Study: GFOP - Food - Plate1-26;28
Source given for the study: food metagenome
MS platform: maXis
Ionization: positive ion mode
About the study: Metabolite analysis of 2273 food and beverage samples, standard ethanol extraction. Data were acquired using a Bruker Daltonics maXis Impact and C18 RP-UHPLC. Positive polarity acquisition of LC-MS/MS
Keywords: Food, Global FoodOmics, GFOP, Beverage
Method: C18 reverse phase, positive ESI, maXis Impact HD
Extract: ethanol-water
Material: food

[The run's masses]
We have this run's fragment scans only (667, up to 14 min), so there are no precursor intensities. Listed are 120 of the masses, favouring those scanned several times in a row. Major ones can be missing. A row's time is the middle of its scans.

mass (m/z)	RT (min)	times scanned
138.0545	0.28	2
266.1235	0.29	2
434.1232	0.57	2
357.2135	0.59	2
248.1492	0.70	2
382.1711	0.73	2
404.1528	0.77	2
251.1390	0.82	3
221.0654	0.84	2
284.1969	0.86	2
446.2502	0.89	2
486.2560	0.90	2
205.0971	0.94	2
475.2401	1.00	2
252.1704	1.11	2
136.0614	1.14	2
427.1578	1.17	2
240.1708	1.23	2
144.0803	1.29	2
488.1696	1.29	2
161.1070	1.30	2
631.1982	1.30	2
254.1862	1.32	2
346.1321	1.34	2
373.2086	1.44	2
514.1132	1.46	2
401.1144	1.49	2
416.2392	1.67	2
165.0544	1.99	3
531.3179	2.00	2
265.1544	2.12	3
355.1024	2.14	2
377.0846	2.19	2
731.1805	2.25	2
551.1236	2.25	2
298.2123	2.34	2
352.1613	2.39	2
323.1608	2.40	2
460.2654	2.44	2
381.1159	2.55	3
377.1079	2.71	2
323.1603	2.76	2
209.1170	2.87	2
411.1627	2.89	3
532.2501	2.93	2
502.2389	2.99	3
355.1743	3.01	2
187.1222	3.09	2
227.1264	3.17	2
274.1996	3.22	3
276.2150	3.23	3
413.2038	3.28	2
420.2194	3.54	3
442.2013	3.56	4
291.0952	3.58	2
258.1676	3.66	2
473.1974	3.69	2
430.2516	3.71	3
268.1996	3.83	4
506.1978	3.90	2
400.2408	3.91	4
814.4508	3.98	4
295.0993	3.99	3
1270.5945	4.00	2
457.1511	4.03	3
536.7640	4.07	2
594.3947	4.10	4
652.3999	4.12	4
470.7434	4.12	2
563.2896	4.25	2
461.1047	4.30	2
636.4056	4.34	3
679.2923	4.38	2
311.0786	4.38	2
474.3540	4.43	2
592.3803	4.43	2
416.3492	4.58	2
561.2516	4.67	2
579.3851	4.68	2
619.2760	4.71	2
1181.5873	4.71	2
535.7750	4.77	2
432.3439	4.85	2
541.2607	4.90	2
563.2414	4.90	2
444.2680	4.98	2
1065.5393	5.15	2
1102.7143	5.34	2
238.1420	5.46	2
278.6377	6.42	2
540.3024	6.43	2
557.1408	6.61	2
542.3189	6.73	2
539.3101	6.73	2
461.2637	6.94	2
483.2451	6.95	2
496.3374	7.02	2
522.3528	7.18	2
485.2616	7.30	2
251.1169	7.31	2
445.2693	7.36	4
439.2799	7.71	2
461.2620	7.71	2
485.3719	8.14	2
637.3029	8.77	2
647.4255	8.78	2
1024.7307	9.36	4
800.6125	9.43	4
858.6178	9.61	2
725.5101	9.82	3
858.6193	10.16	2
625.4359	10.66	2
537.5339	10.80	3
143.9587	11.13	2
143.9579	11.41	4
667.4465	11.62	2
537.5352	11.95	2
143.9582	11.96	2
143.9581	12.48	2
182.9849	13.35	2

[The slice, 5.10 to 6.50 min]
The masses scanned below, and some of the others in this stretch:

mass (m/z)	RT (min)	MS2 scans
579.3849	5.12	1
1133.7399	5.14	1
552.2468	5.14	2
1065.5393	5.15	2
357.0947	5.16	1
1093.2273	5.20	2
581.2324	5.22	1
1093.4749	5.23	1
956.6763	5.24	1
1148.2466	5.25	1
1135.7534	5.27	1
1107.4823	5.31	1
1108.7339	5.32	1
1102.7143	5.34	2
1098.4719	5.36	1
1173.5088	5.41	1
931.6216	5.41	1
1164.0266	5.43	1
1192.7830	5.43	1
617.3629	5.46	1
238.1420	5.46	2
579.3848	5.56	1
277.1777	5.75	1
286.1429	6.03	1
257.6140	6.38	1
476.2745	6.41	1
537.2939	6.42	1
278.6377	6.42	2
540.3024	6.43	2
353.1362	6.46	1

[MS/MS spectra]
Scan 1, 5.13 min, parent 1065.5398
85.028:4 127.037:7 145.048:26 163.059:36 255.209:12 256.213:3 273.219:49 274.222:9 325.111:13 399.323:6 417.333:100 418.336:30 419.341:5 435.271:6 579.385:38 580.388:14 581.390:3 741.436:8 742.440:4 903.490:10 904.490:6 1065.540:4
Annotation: The ion is C51H85O23+. (p = 1.00). Likely class: Steroids and steroid derivatives.
Fragment ions: 1065.540 = C51H85O23+ (precursor) | 903.490 = C45H75O18+ | 741.436 = C39H65O13+ | 417.333 = C27H45O3+ | 399.323 = C27H43O2+ | 325.111 = C12H21O10+ | 273.219 = C19H29O+ | 255.209 = C19H27+ | 163.059 = C6H11O5+ | 145.048 = C6H9O4+ | 127.037 = C6H7O3+

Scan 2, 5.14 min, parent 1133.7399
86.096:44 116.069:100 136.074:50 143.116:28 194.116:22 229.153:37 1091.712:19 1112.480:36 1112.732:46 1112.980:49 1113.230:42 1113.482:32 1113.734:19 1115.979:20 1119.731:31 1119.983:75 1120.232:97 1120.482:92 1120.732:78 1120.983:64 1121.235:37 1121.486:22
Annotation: Fragments with one fitting formula: 116.069 C5H10NO2+, 86.096 C5H12N+. Possible markers: 86.096 (leucine or isoleucine immonium). No confident formula. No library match.

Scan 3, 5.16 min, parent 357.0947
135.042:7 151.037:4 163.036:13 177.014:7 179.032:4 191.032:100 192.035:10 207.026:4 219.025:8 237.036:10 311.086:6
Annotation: Likely formula C19H16O7 ([M+H]+, ion C19H17O7+). (p = 0.89).
Fragment ions: 311.086 = C18H15O5+ | 237.036 = C11H9O6+ | 207.026 = C10H7O5+ | 191.032 = C10H7O4+ | 179.032 = C9H7O4+ | 151.037 = C8H7O3+ | 135.042 = C8H7O2+

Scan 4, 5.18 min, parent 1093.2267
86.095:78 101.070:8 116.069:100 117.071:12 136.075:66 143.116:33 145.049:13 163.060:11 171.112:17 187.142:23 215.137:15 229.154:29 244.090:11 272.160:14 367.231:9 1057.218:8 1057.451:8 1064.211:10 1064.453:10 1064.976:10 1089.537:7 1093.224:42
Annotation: Fragments with one fitting formula: 116.069 C5H10NO2+, 101.070 C4H9N2O+, 86.095 C5H12N+. Possible markers: 86.095 (leucine or isoleucine immonium). No confident formula. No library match.

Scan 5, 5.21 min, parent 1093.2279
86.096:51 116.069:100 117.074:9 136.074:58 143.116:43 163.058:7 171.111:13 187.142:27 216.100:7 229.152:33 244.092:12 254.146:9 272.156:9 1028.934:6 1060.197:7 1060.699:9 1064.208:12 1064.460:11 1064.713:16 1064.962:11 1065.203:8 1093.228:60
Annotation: Fragments with one fitting formula: 116.069 C5H10NO2+, 86.096 C5H12N+. Possible markers: 86.096 (leucine or isoleucine immonium). No confident formula. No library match.

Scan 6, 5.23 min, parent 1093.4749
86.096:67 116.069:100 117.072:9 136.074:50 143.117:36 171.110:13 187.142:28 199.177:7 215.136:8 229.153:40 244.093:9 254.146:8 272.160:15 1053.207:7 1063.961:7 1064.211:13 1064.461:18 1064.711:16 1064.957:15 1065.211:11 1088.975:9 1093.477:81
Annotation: Fragments with one fitting formula: 116.069 C5H10NO2+, 86.096 C5H12N+. Possible markers: 86.096 (leucine or isoleucine immonium). No confident formula. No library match.

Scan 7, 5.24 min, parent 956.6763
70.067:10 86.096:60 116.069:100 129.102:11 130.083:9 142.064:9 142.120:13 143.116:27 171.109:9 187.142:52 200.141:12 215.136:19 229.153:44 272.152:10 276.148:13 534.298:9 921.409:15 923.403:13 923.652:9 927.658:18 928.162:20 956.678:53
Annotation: Fragments with one fitting formula: 116.069 C5H10NO2+, 86.096 C5H12N+. Possible markers: 86.096 (leucine or isoleucine immonium). No confident formula. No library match.

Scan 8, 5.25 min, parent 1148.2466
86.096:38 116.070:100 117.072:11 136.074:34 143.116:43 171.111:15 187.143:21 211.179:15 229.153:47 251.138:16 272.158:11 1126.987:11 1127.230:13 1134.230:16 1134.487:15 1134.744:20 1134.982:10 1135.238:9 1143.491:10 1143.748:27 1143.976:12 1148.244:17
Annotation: Fragments with one fitting formula: 116.070 C5H10NO2+, 86.096 C5H12N+. Possible markers: 86.096 (leucine or isoleucine immonium). No confident formula. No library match.

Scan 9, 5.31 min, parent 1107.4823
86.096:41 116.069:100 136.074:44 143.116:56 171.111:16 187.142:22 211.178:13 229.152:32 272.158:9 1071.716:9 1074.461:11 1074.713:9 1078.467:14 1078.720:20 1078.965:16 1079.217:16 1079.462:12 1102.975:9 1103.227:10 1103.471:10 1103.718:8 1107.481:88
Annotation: Fragments with one fitting formula: 116.069 C5H10NO2+, 86.096 C5H12N+. Possible markers: 86.096 (leucine or isoleucine immonium). No confident formula. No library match.

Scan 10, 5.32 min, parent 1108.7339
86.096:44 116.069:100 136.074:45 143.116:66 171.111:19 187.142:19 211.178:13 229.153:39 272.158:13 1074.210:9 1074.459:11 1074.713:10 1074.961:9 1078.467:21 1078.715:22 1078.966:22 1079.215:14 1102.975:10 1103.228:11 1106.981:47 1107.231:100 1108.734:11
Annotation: Mass differences fit CH2O to 1078.715. Fragments with one fitting formula: 116.069 C5H10NO2+, 86.096 C5H12N+. Possible markers: 86.096 (leucine or isoleucine immonium). No confident formula. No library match.

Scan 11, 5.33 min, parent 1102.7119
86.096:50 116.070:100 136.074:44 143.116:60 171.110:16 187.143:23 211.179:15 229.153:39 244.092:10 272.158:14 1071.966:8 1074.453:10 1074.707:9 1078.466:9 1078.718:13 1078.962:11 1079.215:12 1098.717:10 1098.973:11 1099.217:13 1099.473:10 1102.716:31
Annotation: Fragments with one fitting formula: 116.070 C5H10NO2+, 86.096 C5H12N+. Possible markers: 86.096 (leucine or isoleucine immonium). No confident formula. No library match.

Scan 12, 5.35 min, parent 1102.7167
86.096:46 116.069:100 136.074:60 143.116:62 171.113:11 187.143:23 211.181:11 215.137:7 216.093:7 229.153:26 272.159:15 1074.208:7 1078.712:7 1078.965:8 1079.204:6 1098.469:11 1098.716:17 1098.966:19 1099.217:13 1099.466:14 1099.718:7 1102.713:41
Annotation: Fragments with one fitting formula: 116.069 C5H10NO2+, 86.096 C5H12N+. Possible markers: 86.096 (leucine or isoleucine immonium). No confident formula. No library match.

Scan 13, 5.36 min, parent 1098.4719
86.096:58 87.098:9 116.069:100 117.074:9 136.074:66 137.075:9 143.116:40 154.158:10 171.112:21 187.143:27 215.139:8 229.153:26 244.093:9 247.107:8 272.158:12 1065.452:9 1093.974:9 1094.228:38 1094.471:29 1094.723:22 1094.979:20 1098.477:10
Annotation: Fragments with one fitting formula: 154.158 C10H20N+, 116.069 C5H10NO2+, 86.096 C5H12N+. Possible markers: 86.096 (leucine or isoleucine immonium). No confident formula. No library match.

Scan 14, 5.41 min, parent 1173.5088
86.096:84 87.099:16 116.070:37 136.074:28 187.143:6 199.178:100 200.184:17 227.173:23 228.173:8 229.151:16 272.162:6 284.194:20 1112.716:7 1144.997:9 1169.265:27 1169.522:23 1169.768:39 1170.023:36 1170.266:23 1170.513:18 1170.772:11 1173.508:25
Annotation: Fragments with one fitting formula: 116.070 C5H10NO2+, 86.096 C5H12N+. Possible markers: 86.096 (leucine or isoleucine immonium). No confident formula. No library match.

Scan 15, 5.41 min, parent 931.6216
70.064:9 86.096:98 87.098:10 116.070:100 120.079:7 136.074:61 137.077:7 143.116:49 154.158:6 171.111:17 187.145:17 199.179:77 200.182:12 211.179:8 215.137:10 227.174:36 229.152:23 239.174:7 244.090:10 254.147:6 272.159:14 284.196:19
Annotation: [2M+H]+ of C26H43NO6; best candidate, uncertain: glycocholic acid, CC(CCC(=O)NCC(=O)O)C1CCC2C3C(O)CC4CC(O)CCC4(C)C3CC(O)C12C. This ion alone may not settle the call. (p = 0.62).
Fragment ions: 239.174 = C13H23N2O2+ | 229.152 = C11H21N2O3+ | 227.174 = C12H23N2O2+ | 215.137 = C10H19N2O3+ | 211.179 = C12H23N2O+ | 199.179 = C11H23N2O+ | 171.111 = C8H15N2O2+ | 154.158 = C10H20N+ | 143.116 = C7H15N2O+ | 136.074 = C8H10NO+ | 120.079 = C8H10N+ | 116.070 = C5H10NO2+ | 86.096 = C5H12N+ | 70.064 = C4H8N+

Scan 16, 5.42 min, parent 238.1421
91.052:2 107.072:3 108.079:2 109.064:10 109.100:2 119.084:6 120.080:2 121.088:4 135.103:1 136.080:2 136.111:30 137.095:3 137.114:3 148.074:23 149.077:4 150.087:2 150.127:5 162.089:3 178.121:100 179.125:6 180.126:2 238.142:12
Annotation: Likely formula C13H19NO3 ([M+H]+, ion C13H20NO3+). (p = 0.85).
Fragment ions: 238.142 = C13H20NO3+ (precursor) | 178.121 = C11H16NO+ | 150.127 = C10H16N+ | 148.074 = C9H10NO+ | 136.111 = C9H14N+ | 119.084 = C9H11+ | 109.064 = C7H9O+

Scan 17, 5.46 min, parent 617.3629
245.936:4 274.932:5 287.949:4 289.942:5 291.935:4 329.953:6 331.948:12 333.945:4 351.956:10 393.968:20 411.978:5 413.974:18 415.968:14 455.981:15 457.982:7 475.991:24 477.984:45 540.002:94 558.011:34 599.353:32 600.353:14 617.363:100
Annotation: Ion formula probably C33H54NaO9+. This ion alone may not settle the call. Much of the strong signal is not assigned to this ion.

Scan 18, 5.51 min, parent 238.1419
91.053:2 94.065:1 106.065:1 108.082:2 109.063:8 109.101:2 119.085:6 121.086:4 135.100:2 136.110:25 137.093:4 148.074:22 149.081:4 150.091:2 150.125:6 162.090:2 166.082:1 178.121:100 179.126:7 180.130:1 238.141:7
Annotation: Likely formula C13H19NO3 ([M+H]+, ion C13H20NO3+). (p = 0.86).
Fragment ions: 238.141 = C13H20NO3+ (precursor) | 178.121 = C11H16NO+ | 150.125 = C10H16N+ | 148.074 = C9H10NO+ | 136.110 = C9H14N+ | 121.086 = C5H13O3+ | 119.085 = C9H11+ | 109.063 = C7H9O+

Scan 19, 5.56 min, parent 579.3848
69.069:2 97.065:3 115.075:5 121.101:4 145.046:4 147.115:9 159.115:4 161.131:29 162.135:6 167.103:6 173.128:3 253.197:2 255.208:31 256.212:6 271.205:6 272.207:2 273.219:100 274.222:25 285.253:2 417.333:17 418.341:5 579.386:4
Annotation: Likely Timosaponin a1, CC1CCC2(OC1)OC1CC3C4CCC5CC(OC6OC(CO)C(O)C(O)C6O)CCC5(C)C4CCC3(C)C1C2C or a close isomer (C33H54O8, [M+H]+). (p = 0.71).
Ranked candidates: Timosaponin a1, CC1CCC2(OC1)OC1CC3C4CCC5CC(OC6OC(CO)C(O)C(O)C6O)CCC5(C)C4CCC3(C)C1C2C as [M+H]+: 0.18 | Asparagoside B, CC(CCC1(O)OC2CC3C4CCC5CC(O)CCC5(C)C4CCC3(C)C2C1C)COC1OC(CO)C(O)C(O)C1O as [M+H-H2O]+: 0.07 | other: 0.75
Fragment ions: 579.386 = C33H55O8+ (precursor) | 417.333 = C27H45O3+ | 273.219 = C19H29O+ | 271.205 = C19H27O+ | 255.208 = C19H27+ | 161.131 = C12H17+ | 147.115 = C11H15+ | 121.101 = C9H13+ | 115.075 = C6H11O2+

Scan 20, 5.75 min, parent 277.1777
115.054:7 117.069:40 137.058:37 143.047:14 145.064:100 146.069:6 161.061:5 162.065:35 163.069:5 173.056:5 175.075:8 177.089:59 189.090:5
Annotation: Neutral formula C17H26O4 ([M+H-H2O]+); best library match 6-Gingerol, SMILES c1cc(O)c(OC)cc1CCC(=O)CC(O)CCCCC. Compound class: Benzenoids > Phenols.
Fragment ions: 189.090 = C12H13O2+ | 177.089 = C11H13O2+ | 175.075 = C11H11O2+ | 145.064 = C10H9O+ | 143.047 = C10H7O+ | 137.058 = C8H9O2+ | 117.069 = C9H9+ | 115.054 = C9H7+

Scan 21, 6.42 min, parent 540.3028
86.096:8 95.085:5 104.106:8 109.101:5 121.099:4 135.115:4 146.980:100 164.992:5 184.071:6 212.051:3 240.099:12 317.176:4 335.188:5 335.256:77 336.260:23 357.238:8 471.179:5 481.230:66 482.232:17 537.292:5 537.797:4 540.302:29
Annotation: Likely formula C26H48NO7P ([M+Na]+, ion C26H48NNaO7P+). (p = 0.96). Likely class: Glycerophospholipids.
Fragment ions: 481.230 = C23H39NaO7P+ | 146.980 = C2H5NaO4P+ | 109.101 = C8H13+ | 104.106 = C5H14NO+ | 95.085 = C7H11+ | 86.096 = C5H12N+

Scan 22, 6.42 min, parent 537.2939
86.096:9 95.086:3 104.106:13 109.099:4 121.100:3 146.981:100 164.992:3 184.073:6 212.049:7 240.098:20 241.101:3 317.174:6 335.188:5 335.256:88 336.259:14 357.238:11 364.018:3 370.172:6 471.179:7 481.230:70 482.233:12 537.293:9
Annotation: Mass differences fit C4H8 to 481.230. Fragments with one fitting formula: 104.106 C5H14NO+, 86.096 C5H12N+. No confident formula. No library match.

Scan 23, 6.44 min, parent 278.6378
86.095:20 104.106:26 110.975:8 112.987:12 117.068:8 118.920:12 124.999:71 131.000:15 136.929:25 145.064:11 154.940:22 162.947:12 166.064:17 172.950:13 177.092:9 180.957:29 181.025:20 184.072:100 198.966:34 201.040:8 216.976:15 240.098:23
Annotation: No confident formula. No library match.

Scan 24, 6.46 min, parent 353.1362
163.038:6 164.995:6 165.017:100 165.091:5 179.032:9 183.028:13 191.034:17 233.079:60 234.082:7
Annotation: Likely formula C21H20O5 ([M+H]+, ion C21H21O5+). (p = 0.83).
Fragment ions: 233.079 = C13H13O4+ | 191.034 = C10H7O4+ | 183.028 = C8H7O5+ | 179.032 = C9H7O4+ | 165.091 = C10H13O2+ | 165.017 = C8H5O4+ | 163.038 = C9H7O3+

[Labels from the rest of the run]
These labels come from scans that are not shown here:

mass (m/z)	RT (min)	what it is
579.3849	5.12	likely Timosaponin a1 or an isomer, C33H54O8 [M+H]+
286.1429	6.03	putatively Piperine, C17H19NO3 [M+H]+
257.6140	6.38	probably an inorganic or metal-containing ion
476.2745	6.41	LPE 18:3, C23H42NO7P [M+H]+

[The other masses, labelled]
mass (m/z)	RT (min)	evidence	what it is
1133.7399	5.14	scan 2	not assigned
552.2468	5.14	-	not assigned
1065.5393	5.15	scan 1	C51H85O23+
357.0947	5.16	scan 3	probably C19H16O7 [M+H]+
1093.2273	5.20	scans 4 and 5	not assigned
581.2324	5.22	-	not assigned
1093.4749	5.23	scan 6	not assigned
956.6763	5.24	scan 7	not assigned
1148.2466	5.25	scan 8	not assigned
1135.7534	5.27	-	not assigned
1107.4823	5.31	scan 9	not assigned
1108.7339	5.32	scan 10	not assigned
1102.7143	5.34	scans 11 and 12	not assigned
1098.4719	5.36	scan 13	not assigned
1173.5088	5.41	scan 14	not assigned
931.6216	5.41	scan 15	tentatively glycocholic acid, C26H43NO6 [2M+H]+
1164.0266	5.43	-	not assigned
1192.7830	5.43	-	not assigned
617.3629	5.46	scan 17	tentatively C33H54NaO9+ (the spectrum may be mixed)
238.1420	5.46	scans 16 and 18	probably C13H19NO3 [M+H]+
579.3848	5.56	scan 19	likely Timosaponin a1 or an isomer, C33H54O8 [M+H]+
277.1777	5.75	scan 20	putatively 6-Gingerol, C17H26O4 [M+H-H2O]+
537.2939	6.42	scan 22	not assigned
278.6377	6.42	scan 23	not assigned
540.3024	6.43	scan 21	probably C26H48NO7P [M+Na]+
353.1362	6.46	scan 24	probably C21H20O5 [M+H]+